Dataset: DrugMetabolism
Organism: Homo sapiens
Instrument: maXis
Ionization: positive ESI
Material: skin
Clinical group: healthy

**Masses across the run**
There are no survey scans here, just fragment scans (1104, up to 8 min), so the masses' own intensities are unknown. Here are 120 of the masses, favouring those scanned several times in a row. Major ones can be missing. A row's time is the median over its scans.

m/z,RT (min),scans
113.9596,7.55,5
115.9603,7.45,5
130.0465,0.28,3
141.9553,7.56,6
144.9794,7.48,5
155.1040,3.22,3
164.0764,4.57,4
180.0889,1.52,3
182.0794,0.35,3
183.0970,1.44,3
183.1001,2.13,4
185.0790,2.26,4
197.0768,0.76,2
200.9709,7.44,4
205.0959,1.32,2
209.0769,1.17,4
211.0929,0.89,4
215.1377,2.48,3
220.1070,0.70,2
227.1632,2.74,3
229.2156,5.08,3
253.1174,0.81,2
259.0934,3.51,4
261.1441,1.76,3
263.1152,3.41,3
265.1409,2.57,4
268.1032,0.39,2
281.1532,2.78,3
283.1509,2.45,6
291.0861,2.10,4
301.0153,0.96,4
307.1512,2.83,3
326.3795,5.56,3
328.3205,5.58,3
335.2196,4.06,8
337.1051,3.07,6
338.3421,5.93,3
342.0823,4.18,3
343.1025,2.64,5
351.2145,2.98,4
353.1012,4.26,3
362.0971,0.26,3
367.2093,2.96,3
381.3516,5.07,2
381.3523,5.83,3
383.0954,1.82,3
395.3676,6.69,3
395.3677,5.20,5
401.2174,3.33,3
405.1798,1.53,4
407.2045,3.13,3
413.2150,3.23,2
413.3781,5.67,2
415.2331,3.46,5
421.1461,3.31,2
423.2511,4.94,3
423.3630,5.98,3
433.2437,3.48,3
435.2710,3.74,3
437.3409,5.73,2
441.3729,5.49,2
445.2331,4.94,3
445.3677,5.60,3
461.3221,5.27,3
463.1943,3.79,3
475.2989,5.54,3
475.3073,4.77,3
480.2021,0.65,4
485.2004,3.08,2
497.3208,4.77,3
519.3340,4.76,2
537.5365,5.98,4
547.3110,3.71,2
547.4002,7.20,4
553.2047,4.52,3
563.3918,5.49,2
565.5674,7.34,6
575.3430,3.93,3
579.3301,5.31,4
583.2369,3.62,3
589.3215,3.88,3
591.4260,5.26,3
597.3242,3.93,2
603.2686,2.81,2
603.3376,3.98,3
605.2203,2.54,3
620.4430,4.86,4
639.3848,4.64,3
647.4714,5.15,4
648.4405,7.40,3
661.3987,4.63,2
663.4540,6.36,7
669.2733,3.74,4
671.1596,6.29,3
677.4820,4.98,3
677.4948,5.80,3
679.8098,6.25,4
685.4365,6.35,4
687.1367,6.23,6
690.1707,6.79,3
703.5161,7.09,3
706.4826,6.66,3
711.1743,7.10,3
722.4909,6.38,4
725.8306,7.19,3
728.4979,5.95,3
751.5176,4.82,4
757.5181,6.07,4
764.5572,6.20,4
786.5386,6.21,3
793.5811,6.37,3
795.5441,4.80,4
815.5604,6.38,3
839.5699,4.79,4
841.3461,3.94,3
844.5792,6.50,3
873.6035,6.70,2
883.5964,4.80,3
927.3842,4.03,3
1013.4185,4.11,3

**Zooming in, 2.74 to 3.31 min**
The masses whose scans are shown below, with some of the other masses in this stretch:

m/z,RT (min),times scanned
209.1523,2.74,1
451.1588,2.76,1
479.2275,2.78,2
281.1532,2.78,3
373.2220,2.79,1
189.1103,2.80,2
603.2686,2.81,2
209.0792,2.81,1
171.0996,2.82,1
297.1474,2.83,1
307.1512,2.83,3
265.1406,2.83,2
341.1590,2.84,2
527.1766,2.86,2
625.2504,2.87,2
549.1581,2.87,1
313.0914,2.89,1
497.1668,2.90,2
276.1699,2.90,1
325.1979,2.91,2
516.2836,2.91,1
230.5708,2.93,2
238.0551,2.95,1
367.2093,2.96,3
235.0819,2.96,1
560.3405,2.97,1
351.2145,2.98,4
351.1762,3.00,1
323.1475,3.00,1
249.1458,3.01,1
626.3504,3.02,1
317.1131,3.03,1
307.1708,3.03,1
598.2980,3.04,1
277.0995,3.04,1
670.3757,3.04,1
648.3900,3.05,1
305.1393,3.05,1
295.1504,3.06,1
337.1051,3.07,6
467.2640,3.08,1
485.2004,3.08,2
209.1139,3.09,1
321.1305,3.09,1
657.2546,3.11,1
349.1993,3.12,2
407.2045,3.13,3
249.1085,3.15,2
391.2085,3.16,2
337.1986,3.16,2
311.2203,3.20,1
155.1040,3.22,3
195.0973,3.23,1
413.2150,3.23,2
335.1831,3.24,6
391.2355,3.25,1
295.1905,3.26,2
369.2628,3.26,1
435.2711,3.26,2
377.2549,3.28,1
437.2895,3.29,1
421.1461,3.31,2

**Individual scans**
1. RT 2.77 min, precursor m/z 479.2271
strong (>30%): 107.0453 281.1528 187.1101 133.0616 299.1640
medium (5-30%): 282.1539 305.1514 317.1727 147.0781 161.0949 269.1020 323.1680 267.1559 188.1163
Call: Ion formula C25H35O9+; adduct and structure open. Class: Diarylheptanoids.
Peaks: 323.1680: C14H27O8+ | 317.1727: C19H25O4+ | 299.1640: C19H23O3+ | 281.1528: C19H21O2+ | 269.1020: C13H17O6+ | 267.1559: C15H23O4+ | 187.1101: C13H15O+ | 161.0949: C11H13O+ | 147.0781: C10H11O+

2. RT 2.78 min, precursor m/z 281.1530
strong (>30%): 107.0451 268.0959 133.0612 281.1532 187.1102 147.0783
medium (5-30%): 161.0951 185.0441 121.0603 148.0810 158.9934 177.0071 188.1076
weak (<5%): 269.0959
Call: Ion formula C19H21O2+; adduct and structure open. This ion alone may not settle the call. Much of the strong signal is not assigned to this ion.

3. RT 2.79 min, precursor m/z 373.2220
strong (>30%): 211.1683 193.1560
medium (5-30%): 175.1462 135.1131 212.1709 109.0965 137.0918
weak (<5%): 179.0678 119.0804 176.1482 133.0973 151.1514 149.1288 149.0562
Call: Likely formula C19H32O7 ([M+H]+, ion C19H33O7+). This scan alone may not settle the call.
Peaks: 211.1683: C13H23O2+ | 193.1560: C13H21O+ | 179.0678: C10H11O3+ | 175.1462: C13H19+

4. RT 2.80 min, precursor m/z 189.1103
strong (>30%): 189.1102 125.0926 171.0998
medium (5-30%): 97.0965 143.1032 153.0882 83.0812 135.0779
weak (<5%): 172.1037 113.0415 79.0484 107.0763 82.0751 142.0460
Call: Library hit: Azelaic acid; C9H16O4; [M+H]+; C(CCCCCC(=O)O)CC(=O)O. Shorthand FA 9:1;O2. A positional isomer or stereoisomer could give the same spectrum.
Peaks: 189.1102: C9H17O4+ (precursor) | 171.0998: C9H15O3+ (loss of H2O)

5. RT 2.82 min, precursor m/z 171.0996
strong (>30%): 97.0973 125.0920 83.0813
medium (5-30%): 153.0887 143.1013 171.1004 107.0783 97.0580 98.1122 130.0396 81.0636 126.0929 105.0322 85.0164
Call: Appears at about the same time as scan 4, and together they fit one molecule, C9H16O4, as [M+H]+ there and [M+H-H2O]+ here. So this ion is probably C9H15O3+.

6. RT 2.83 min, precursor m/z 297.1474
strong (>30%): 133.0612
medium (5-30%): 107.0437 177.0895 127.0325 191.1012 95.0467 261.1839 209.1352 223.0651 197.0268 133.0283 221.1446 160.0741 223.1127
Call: Ion formula probably C19H21O3+. Much of the strong signal is not assigned to this ion.

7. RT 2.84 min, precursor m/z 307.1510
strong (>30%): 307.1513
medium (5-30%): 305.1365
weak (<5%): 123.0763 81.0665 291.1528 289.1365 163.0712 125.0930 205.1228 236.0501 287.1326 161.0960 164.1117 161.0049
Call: Ion formula probably C15H24NaO5+. This scan alone may not settle the call.

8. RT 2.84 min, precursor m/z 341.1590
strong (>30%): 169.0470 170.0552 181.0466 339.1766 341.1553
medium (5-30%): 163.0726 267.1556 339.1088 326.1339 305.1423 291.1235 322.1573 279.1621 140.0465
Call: Likely formula C17H24O7 ([M+H]+, ion C17H25O7+). This scan alone may not settle the call.
Peaks: 341.1553: C17H25O7+ (precursor) | 291.1235: C16H19O5+ | 267.1556: C15H23O4+ (loss of C2H2O3) | 169.0470: C8H9O4+

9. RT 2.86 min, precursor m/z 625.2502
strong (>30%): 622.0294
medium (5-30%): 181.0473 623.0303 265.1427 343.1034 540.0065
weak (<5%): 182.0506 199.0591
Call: Ion formula probably C30H41O14+. Much of the strong signal is not assigned to this ion.

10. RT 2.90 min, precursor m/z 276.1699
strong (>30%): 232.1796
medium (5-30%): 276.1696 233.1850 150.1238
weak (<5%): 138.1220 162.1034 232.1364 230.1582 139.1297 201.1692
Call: Ion formula C15H22N3O2+; adduct and structure open. This scan alone may not settle the call.
Peaks: 276.1696: C15H22N3O2+ (precursor) | 232.1796: C14H22N3+ (loss of CO2) | 150.1238: C5H16N3O2+
Chance of each structure for C15H21N3O2 [M+H]+: CCCCCc1cccn1C(Cc1cnc[nH]1)C(=O)O (in silico), p=0.10 | none of these, p=0.90

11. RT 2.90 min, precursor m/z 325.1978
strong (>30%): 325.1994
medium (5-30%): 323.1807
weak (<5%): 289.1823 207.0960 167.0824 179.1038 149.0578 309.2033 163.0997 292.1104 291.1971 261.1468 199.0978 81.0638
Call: Ion formula probably C16H30NaO5+. This scan alone may not settle the call.

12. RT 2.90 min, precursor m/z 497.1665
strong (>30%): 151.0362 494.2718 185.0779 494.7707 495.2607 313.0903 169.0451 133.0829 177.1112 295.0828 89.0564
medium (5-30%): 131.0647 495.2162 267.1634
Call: Ion formula probably C23H29O12+. This scan alone may not settle the call. Much of the strong signal is not assigned to this ion.

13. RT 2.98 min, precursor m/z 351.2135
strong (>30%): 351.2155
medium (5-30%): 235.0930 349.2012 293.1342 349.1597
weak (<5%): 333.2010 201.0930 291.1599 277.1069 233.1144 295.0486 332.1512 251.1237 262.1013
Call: Ion formula probably C20H31O5+. This scan alone may not settle the call.
Peaks: 351.2155: C20H31O5+ (precursor) | 333.2010: C20H29O4+ (loss of H2O) | 293.1342: C16H21O5+ (loss of C4H10) | 291.1599: C17H23O4+ (loss of C3H8O) | 235.0930: C13H15O4+ | 233.1144: C14H17O3+

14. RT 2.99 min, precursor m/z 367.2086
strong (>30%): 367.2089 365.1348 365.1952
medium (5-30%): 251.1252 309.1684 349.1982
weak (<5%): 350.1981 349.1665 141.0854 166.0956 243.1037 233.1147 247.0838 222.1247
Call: Ion formula probably C20H31O6+. This scan alone may not settle the call.

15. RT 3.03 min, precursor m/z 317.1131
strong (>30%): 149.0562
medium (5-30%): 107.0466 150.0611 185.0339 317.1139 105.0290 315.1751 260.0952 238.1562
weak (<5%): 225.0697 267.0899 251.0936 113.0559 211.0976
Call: Likely formula C19H18O3 ([M+Na]+, ion C19H18NaO3+). This ion alone may not settle the call.
Peaks: 317.1139: C19H18NaO3+ (precursor) | 149.0562: C7H10NaO2+ | 107.0466: C5H8NaO+ | 105.0290: C5H6NaO+

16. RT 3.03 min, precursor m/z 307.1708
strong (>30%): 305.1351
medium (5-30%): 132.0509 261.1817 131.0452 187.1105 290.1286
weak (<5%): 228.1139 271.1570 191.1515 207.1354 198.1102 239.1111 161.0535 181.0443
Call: Ion formula C21H23O2+; adduct and structure open. This scan alone may not settle the call. Much of the strong signal is not assigned to this ion.

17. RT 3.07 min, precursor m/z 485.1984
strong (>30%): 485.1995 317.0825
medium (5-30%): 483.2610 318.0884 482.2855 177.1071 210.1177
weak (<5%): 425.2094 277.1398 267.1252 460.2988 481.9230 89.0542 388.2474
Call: Ion formula probably C21H34NaO11+.

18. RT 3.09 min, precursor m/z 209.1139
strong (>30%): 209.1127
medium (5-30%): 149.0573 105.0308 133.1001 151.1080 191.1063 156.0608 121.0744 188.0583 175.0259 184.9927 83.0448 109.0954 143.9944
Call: Ion formula probably C10H18NaO3+. This scan alone may not settle the call.

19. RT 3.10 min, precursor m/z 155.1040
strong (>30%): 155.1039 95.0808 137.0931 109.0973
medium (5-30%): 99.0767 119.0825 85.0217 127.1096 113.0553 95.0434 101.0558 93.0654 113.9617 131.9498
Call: Precursor loses H2O to 137.0931, CO to 127.1096, 2 H2O to 119.0825, CH2O2 to 109.0973. No confident formula. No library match.

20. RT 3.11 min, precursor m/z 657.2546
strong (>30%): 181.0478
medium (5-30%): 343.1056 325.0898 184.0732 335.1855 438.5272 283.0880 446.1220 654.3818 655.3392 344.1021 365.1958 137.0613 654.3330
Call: Ion formula probably C34H41O13+. This scan alone may not settle the call.
Peaks: 365.1958: C20H29O6+ | 335.1855: C19H27O5+ | 325.0898: C15H17O8+ | 181.0478: C9H9O4+

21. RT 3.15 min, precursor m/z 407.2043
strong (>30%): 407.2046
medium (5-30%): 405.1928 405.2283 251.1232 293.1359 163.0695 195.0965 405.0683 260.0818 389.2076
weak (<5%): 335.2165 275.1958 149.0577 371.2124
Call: Ion formula probably C22H31O7+. This scan alone may not settle the call.

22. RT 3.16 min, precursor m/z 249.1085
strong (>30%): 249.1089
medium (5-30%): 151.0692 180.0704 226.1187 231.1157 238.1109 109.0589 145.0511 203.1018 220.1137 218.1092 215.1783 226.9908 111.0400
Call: Ion formula C12H18NaO4+; adduct and structure open. This ion alone may not settle the call.

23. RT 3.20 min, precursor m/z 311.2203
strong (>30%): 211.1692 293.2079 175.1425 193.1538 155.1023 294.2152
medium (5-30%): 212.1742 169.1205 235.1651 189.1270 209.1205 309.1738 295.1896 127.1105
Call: Ion formula probably C18H31O4+. This scan alone may not settle the call. Much of the strong signal is not assigned to this ion.

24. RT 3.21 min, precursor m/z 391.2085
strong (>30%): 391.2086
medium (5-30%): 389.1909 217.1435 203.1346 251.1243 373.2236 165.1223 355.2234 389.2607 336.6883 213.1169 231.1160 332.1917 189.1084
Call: Ion formula probably C20H32NaO6+. This scan alone may not settle the call.

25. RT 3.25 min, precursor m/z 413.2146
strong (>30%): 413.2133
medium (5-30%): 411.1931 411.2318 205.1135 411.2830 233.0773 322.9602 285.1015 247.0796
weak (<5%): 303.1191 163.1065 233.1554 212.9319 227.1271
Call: Ion formula C19H34NaO8+; adduct and structure open. This ion alone may not settle the call.

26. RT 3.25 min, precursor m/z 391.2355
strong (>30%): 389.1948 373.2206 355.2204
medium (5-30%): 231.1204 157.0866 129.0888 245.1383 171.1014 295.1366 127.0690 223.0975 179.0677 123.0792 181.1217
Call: Ion formula C19H35O8+; adduct and structure open. This scan alone may not settle the call.
Peaks: 373.2206: C19H33O7+ (loss of H2O) | 295.1366: C12H23O8+ (loss of C7H12) | 245.1383: C12H21O5+ | 231.1204: C11H19O5+ | 181.1217: C11H17O2+ | 179.0677: C10H11O3+ | 171.1014: C9H15O3+ | 157.0866: C8H13O3+ | 129.0888: C7H13O2+ | 123.0792: C8H11O+

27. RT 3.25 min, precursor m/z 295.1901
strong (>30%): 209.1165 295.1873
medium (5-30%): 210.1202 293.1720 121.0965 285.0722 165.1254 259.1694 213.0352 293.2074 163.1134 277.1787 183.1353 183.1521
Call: Ion formula probably C17H27O4+.
Peaks: 295.1873: C17H27O4+ (precursor) | 277.1787: C17H25O3+ (loss of H2O) | 259.1694: C17H23O2+ (loss of 2 H2O) | 209.1165: C12H17O3+ (loss of C5H10O) | 183.1353: C11H19O2+ | 165.1254: C11H17O+

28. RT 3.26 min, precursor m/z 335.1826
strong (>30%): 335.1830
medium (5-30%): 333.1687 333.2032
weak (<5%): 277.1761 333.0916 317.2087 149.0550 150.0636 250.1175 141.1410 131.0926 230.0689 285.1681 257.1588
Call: Ion formula probably C17H28NaO5+. This ion alone may not settle the call.

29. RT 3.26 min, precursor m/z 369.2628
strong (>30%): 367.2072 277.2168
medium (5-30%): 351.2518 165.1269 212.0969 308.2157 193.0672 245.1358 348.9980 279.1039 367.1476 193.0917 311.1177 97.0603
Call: Ion formula probably C21H37O5+.

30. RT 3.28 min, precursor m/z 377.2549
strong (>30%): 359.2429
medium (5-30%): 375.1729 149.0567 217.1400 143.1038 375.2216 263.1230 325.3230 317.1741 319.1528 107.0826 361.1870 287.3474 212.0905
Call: Ion formula probably C19H37O7+. This scan alone may not settle the call.

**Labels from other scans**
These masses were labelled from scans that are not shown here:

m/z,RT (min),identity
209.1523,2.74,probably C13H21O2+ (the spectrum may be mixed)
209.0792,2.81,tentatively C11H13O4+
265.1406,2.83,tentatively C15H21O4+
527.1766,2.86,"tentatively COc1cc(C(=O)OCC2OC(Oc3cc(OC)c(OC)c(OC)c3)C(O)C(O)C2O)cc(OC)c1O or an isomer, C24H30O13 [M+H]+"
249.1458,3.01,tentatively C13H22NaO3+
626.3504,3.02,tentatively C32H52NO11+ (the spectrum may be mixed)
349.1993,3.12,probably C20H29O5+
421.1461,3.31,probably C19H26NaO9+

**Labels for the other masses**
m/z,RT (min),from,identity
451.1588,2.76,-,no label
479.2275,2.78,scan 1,C25H35O9+
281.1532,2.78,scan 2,probably C19H21O2+ (the spectrum may be mixed)
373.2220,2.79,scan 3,probably C19H32O7 [M+H]+
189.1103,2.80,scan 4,"putatively Azelaic acid, C9H16O4 [M+H]+"
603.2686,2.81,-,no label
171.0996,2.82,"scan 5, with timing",probably [M+H-H2O]+ of the molecule that gives 189.1103 (putatively Azelaic acid)
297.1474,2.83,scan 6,tentatively C19H21O3+ (the spectrum may be mixed)
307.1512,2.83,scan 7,tentatively C15H24NaO5+
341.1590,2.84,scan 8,probably C17H24O7 [M+H]+
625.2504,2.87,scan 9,tentatively C30H41O14+ (the spectrum may be mixed)
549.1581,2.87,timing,probably [M+Na]+ of the molecule that gives 527.1766 (C24H30O13)
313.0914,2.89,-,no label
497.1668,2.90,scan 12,tentatively C23H29O12+ (the spectrum may be mixed)
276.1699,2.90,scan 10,probably C15H22N3O2+
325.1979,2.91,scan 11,tentatively C16H30NaO5+
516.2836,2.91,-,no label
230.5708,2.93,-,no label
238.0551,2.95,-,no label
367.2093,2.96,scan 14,tentatively C20H31O6+
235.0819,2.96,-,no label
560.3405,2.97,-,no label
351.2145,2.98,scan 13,tentatively C20H31O5+
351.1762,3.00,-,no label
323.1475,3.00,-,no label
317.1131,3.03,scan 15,probably C19H18O3 [M+Na]+
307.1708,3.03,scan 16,probably C21H23O2+ (the spectrum may be mixed)
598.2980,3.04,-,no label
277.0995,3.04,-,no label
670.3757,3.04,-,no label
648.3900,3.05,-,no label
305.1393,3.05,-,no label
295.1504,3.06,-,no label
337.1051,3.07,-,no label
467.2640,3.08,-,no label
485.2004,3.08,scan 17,tentatively C21H34NaO11+
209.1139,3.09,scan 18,tentatively C10H18NaO3+
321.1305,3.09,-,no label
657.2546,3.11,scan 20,tentatively C34H41O13+
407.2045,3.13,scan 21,tentatively C22H31O7+
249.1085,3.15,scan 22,probably C12H18NaO4+
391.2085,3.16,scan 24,tentatively C20H32NaO6+
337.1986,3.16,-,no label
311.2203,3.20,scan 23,tentatively C18H31O4+ (the spectrum may be mixed)
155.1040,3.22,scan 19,no label
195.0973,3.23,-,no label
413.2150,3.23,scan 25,probably C19H34NaO8+
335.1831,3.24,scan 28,tentatively C17H28NaO5+
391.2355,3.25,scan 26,probably C19H35O8+
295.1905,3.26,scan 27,tentatively C17H27O4+
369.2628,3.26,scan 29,tentatively C21H37O5+
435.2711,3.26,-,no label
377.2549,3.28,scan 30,tentatively C19H37O7+
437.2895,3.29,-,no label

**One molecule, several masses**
- At 2.80 min, 2 masses probably come from one molecule, putatively Azelaic acid (C9H16O4): 189.1103 [M+H]+ and 171.0996 [M+H-H2O]+.
- At 2.86 min, 2 masses probably come from one molecule, tentatively COc1cc(C(=O)OCC2OC(Oc3cc(OC)c(OC)c(OC)c3)C(O)C(O)C2O)cc(OC)c1O or an isomer (C24H30O13): 527.1766 [M+H]+ and 549.1581 [M+Na]+.